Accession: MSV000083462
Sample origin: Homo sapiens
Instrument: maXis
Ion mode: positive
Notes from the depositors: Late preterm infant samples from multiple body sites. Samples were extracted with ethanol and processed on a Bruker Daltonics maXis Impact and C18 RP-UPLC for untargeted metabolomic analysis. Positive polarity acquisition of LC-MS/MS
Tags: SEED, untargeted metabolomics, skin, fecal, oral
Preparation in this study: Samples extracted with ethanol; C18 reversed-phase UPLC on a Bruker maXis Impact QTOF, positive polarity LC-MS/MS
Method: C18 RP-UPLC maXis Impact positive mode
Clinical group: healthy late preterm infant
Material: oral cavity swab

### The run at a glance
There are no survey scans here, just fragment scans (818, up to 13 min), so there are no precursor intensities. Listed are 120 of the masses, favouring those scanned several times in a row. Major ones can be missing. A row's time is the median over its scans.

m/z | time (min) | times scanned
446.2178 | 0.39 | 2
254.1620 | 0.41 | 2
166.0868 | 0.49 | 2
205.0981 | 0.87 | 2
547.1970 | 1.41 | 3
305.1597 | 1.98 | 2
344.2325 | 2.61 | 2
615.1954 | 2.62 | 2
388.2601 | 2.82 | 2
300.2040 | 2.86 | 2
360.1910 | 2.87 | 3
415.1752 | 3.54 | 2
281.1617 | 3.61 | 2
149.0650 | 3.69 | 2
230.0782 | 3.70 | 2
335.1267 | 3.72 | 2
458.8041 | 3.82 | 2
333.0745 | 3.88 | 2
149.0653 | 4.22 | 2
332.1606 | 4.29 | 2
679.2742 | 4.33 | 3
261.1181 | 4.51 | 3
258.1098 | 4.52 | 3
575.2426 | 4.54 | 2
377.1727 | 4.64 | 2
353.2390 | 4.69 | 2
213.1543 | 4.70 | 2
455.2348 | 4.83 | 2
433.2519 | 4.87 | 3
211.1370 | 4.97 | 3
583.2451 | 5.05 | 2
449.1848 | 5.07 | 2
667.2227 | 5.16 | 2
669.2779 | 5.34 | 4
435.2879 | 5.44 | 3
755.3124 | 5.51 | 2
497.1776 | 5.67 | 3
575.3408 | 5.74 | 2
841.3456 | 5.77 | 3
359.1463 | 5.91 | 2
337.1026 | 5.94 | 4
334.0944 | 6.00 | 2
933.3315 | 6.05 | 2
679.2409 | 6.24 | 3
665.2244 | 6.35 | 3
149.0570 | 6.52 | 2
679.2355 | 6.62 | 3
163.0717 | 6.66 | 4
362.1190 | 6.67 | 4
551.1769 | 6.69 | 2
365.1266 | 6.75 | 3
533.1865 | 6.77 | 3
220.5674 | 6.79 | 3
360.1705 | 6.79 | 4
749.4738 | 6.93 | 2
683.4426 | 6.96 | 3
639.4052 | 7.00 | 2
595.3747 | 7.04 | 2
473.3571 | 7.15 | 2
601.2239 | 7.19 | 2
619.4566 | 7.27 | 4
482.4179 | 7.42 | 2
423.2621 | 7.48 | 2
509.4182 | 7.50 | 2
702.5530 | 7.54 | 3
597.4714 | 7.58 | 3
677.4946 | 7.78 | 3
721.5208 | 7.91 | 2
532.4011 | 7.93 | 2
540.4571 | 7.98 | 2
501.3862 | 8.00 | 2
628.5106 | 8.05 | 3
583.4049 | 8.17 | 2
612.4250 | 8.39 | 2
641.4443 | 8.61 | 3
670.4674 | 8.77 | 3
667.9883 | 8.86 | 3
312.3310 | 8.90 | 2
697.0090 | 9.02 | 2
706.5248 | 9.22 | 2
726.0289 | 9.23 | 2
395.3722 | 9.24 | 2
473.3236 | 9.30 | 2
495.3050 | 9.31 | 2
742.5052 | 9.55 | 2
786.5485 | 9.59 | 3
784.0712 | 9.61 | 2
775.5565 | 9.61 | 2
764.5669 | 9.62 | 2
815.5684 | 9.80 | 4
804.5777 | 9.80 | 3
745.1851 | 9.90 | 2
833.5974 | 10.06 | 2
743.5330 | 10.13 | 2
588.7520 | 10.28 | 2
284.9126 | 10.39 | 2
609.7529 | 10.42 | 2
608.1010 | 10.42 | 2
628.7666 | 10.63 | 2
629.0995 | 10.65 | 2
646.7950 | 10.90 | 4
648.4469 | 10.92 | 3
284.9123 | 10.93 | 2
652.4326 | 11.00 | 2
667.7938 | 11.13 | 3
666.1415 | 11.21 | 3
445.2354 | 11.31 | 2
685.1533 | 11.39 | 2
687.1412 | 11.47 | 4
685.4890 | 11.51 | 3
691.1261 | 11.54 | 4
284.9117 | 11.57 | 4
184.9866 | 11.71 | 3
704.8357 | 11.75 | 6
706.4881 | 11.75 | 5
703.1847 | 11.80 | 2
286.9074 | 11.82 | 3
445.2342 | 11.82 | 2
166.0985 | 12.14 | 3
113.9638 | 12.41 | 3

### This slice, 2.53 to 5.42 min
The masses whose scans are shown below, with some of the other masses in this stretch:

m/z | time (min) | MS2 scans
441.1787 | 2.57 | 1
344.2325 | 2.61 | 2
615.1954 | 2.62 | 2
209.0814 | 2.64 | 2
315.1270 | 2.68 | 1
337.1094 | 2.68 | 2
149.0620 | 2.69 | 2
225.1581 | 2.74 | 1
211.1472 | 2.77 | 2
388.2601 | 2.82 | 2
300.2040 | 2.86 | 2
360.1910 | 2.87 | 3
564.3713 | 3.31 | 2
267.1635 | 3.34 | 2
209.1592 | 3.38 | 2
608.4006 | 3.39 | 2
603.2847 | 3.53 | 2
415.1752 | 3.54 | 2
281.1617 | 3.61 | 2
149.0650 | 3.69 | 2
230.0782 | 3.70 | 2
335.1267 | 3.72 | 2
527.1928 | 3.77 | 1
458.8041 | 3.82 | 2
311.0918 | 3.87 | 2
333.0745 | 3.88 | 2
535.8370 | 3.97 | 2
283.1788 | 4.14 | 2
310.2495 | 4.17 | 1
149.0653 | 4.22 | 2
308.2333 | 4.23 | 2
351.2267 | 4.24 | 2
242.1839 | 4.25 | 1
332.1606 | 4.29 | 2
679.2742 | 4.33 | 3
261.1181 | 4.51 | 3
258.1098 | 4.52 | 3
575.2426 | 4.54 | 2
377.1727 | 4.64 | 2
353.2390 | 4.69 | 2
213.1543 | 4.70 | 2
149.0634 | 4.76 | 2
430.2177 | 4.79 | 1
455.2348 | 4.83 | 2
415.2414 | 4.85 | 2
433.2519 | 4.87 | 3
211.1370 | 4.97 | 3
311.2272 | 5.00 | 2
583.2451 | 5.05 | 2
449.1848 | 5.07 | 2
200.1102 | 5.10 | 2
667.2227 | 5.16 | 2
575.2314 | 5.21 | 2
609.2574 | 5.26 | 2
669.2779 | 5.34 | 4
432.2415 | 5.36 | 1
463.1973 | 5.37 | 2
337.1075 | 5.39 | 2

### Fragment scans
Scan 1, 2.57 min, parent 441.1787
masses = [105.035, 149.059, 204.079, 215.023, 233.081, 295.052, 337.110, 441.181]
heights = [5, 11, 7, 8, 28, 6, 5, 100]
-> Tentative formulas, best first: C22H25N4O6+, score 0.16. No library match.

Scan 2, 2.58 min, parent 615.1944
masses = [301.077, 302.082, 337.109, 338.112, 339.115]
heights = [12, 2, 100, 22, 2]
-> Tentative composition C26H40NaO11S2+. This ion alone may not settle the call. Estimated probability 0.65.

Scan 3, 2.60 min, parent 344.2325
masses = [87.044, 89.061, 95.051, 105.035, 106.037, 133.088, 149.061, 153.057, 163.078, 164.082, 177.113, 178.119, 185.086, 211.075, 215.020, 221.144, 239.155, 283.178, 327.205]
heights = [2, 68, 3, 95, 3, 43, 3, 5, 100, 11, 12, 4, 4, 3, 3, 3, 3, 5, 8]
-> Tentative composition C14H34NO8+. Estimated probability 0.69.
Peak formulas, by exact mass:
- m/z 327.205 C14H31O8+ loss of NH3
- m/z 283.178 C12H27O7+ loss of C2H7NO
- m/z 177.113 C8H17O4+
- m/z 153.057 C8H9O3+
- m/z 133.088 C6H13O3+
- m/z 105.035 C7H5O+
- m/z 89.061 C4H9O2+

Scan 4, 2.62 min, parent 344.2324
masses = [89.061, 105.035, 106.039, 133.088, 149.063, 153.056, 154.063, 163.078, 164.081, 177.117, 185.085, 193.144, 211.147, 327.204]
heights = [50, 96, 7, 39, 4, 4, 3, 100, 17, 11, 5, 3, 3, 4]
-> Tentative composition C14H34NO8+. Estimated probability 0.69.
Peak formulas, by exact mass:
- m/z 327.204 C14H31O8+ loss of NH3
- m/z 163.078 C10H11O2+
- m/z 105.035 C7H5O+
- m/z 89.061 C4H9O2+

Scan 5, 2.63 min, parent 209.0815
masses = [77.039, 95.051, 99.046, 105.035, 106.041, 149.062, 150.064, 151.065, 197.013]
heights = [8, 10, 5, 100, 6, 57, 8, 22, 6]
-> Ion C11H13O4+, likely [M+H]+ of C11H12O4; structure open. Estimated probability 0.90.
Peak formulas, by exact mass:
- m/z 105.035 C7H5O+ loss of C4H8O3
- m/z 99.046 C5H7O2+ loss of C6H6O2
- m/z 95.051 C6H7O+ loss of C5H6O3
- m/z 77.039 C6H5+ loss of C5H8O4

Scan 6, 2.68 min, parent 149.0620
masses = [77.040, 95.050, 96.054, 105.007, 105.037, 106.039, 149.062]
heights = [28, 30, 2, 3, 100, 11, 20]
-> Tentative formulas, best first: C6H13O2S+, score 0.40. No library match.

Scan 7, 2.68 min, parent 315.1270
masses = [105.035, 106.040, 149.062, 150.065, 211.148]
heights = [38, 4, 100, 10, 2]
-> Likely Diethylene glycol dibenzoate, O=C(OCCOCCOC(=O)c1ccccc1)c1ccccc1 or a close isomer (C18H18O5, [M+H]+). Estimated probability 0.89.
Peak formulas, by exact mass:
- m/z 149.062 C9H9O2+ loss of C9H10O3
- m/z 105.035 C7H5O+
Chance of each structure for C18H18O5 [M+H]+:
- Diethylene glycol dibenzoate, O=C(OCCOCCOC(=O)c1ccccc1)c1ccccc1: 0.48
- not listed: 0.52

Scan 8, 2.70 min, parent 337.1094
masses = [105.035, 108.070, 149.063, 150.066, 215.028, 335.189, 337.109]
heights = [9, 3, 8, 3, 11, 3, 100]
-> Tentative composition C18H18NaO5+. This scan alone may not settle the call.

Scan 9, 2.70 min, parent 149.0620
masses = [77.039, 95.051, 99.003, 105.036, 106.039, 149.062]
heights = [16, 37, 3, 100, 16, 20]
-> Tentative formulas, best first: C6H13O2S+, score 0.24. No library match.

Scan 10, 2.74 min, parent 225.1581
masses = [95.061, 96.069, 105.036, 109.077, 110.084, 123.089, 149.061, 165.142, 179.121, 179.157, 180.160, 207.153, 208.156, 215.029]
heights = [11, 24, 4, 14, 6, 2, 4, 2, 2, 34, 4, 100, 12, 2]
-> Tentative composition C12H21N2O2+. This scan alone may not settle the call. Much of the strong signal is not assigned to this ion.

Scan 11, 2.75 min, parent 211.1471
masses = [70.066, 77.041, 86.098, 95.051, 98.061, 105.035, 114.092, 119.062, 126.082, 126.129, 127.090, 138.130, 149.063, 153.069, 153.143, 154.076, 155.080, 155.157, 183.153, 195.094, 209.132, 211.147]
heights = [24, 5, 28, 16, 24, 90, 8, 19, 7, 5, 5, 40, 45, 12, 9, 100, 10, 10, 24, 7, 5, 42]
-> Tentative composition C11H19N2O2+. This scan alone may not settle the call.

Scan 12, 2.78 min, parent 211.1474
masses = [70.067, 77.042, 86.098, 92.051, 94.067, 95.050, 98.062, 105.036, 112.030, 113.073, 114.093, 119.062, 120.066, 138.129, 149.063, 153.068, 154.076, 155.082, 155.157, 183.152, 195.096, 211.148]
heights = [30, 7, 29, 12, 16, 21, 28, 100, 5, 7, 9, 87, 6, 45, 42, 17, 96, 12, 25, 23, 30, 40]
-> Neutral losses: CO to 183.152. By mass alone: 138.129 C9H16N+, 113.073 C5H9N2O+, 94.067 C6H8N+, 86.098 C5H12N+, 70.067 C4H8N+. Possible markers: 86.098 (leucine or isoleucine immonium), 70.067 (proline immonium). Formula: undetermined. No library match.

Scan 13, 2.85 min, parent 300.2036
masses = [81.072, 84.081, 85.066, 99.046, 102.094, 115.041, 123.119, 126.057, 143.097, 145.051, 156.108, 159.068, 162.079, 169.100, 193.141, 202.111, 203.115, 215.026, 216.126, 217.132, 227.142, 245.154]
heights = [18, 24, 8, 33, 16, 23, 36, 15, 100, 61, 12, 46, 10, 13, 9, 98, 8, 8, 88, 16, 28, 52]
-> By mass alone: 123.119 C9H15+, 84.081 C5H10N+. Possible markers: 84.081 (lysine or pipecolate immonium). Formula: undetermined. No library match.

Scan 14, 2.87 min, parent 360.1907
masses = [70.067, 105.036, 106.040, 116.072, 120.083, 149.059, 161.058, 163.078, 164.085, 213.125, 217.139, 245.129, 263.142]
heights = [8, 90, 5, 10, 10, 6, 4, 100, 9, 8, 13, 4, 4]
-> Tentative composition C19H26N3O4+. This ion alone may not settle the call. Much of the strong signal is not assigned to this ion.

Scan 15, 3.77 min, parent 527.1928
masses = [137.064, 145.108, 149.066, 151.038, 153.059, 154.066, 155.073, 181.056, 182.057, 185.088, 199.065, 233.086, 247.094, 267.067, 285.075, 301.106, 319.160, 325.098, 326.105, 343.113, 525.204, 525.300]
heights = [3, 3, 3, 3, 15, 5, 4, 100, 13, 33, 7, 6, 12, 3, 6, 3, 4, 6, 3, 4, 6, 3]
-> Tentative composition C26H32NaO10+. The call may need more than this one scan.

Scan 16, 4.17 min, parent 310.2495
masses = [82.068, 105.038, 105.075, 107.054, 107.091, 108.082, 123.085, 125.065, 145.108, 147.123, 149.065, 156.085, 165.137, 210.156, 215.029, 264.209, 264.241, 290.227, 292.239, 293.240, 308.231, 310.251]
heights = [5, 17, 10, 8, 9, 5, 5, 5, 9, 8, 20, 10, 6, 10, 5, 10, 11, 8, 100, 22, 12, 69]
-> Neutral losses: H2O to 292.239. Tentative formulas, best first: C17H32N3O2+, score 0.74. If right, neutral C17H31N3O2, [M+H]+. Assuming C17H32N3O2+: peaks explained: 292.239 C17H30N3O+, 264.241 C16H30N3+, 264.209 C15H26N3O+, 165.137 C10H17N2+, 108.082 C7H10N+. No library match.

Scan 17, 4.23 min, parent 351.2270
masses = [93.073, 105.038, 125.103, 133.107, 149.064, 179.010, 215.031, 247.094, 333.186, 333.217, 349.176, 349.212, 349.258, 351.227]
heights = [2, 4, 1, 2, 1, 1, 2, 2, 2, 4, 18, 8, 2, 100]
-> Tentative composition C19H31N2O4+. This ion alone may not settle the call.

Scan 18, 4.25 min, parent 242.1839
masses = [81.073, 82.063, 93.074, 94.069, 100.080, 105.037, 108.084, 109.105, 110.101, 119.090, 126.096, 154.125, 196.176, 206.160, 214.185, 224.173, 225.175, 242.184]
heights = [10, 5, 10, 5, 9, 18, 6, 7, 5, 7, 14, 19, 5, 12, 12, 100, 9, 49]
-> Neutral losses: H2O to 224.173. Formula: undetermined. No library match.

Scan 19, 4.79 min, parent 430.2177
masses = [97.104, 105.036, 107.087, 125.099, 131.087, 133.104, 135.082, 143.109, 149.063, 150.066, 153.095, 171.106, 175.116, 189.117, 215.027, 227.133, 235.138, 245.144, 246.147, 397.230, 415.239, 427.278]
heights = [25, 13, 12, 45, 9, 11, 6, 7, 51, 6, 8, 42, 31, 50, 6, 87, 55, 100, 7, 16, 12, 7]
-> By mass alone: 143.109 C8H15O2+, 107.087 C8H11+. Tentative formulas, best first: C23H32N3O3S+, score 0.10. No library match.

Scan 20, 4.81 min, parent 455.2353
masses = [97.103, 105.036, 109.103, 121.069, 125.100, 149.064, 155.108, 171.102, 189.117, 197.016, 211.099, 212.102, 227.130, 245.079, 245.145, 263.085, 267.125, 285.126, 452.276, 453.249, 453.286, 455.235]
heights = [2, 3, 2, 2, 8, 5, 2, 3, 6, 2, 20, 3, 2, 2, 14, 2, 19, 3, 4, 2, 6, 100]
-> By mass alone: 109.103 C8H13+, 97.103 C7H13+. Formula: undetermined. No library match.

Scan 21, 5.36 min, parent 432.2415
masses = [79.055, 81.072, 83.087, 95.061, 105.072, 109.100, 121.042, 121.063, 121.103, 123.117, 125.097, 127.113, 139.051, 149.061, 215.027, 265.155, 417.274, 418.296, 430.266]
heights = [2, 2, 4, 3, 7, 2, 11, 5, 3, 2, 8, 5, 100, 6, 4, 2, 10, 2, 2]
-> Ion formula C24H34NO6+; adduct and structure open. This scan alone may not settle the call. Much of the strong signal is not assigned to this ion.

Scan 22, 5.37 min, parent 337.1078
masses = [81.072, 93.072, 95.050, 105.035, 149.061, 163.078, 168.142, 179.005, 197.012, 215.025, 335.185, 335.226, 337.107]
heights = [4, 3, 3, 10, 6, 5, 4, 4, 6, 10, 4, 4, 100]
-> Likely Diethylene glycol dibenzoate, O=C(OCCOCCOC(=O)c1ccccc1)c1ccccc1 or a close isomer (C18H18O5, [M+Na]+).

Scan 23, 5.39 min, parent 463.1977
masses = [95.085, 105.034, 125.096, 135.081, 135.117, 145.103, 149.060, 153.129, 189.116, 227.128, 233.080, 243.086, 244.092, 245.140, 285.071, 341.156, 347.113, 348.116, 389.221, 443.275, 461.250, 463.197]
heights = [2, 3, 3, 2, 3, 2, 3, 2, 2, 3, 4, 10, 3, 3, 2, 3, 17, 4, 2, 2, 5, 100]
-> Tentative composition C22H32NaO9+. This scan alone may not settle the call. Estimated probability 0.79.
Peak formulas, by exact mass:
- m/z 463.197 C22H32NaO9+ (precursor)
- m/z 347.113 C16H20NaO7+ loss of C6H12O2
- m/z 285.071 C14H14NaO5+ loss of C8H18O4
- m/z 245.140 C12H21O5+
- m/z 153.129 C10H17O+
- m/z 149.060 C9H9O2+
- m/z 145.103 C11H13+
- m/z 135.117 C10H15+
- m/z 135.081 C9H11O+
- m/z 105.034 C7H5O+

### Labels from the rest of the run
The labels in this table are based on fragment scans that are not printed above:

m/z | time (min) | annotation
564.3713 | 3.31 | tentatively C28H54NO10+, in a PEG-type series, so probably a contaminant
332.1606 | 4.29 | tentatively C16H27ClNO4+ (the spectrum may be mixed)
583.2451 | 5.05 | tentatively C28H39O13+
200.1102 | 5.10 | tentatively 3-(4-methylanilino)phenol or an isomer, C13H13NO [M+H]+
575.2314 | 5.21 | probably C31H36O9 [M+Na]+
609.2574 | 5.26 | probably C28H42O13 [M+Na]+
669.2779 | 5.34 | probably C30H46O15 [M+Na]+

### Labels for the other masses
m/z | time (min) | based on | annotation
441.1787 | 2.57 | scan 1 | unknown
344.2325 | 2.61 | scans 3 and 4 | tentatively C14H34NO8+, in a PEG-type series, so probably a contaminant
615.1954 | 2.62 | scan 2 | tentatively C26H40NaO11S2+
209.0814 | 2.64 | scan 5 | probably C11H12O4 [M+H]+
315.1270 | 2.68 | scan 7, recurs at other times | likely Diethylene glycol dibenzoate or an isomer, C18H18O5 [M+H]+, usually a lab contaminant (perhaps background, or a peak's tail)
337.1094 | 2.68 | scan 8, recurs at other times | tentatively C18H18NaO5+ (perhaps background, or a peak's tail)
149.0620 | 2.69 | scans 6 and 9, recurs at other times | unknown (perhaps background, or a peak's tail)
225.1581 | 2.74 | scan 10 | tentatively C12H21N2O2+ (the spectrum may be mixed)
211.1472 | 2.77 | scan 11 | tentatively C11H19N2O2+
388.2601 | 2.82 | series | likely an ethoxylated polymer, one of a series 44.026 Da apart in neutral mass
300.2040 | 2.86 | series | likely an ethoxylated polymer, one of a series 44.026 Da apart in neutral mass
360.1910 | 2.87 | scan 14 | tentatively C19H26N3O4+ (the spectrum may be mixed)
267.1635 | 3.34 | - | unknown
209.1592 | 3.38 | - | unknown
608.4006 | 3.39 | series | likely an ethoxylated polymer, one of a series 44.026 Da apart in neutral mass
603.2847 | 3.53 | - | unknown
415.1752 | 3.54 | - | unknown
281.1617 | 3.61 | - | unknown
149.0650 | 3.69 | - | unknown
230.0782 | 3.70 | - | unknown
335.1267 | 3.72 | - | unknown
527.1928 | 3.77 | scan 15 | tentatively C26H32NaO10+
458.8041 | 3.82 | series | likely an ethoxylated polymer, one of a series 44.026 Da apart in neutral mass
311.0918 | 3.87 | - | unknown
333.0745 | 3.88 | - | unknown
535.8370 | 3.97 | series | likely an ethoxylated polymer, one of a series 44.026 Da apart in neutral mass
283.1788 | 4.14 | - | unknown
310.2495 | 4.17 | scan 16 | unknown
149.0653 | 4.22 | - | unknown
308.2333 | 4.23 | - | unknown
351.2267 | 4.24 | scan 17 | tentatively C19H31N2O4+
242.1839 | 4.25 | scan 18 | unknown
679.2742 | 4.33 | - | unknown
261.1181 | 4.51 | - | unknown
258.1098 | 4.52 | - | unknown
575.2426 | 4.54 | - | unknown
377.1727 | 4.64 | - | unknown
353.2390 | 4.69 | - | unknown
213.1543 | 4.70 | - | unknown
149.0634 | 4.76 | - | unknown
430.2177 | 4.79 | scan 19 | unknown
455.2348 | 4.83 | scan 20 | unknown
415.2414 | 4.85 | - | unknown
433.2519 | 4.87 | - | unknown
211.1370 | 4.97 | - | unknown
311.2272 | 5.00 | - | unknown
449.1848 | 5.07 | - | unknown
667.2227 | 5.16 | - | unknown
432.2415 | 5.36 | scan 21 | probably C24H34NO6+ (the spectrum may be mixed)
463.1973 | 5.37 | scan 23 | tentatively C22H32NaO9+
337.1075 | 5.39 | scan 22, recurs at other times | likely Diethylene glycol dibenzoate or an isomer, C18H18O5 [M+Na]+, usually a lab contaminant (perhaps background, or a peak's tail)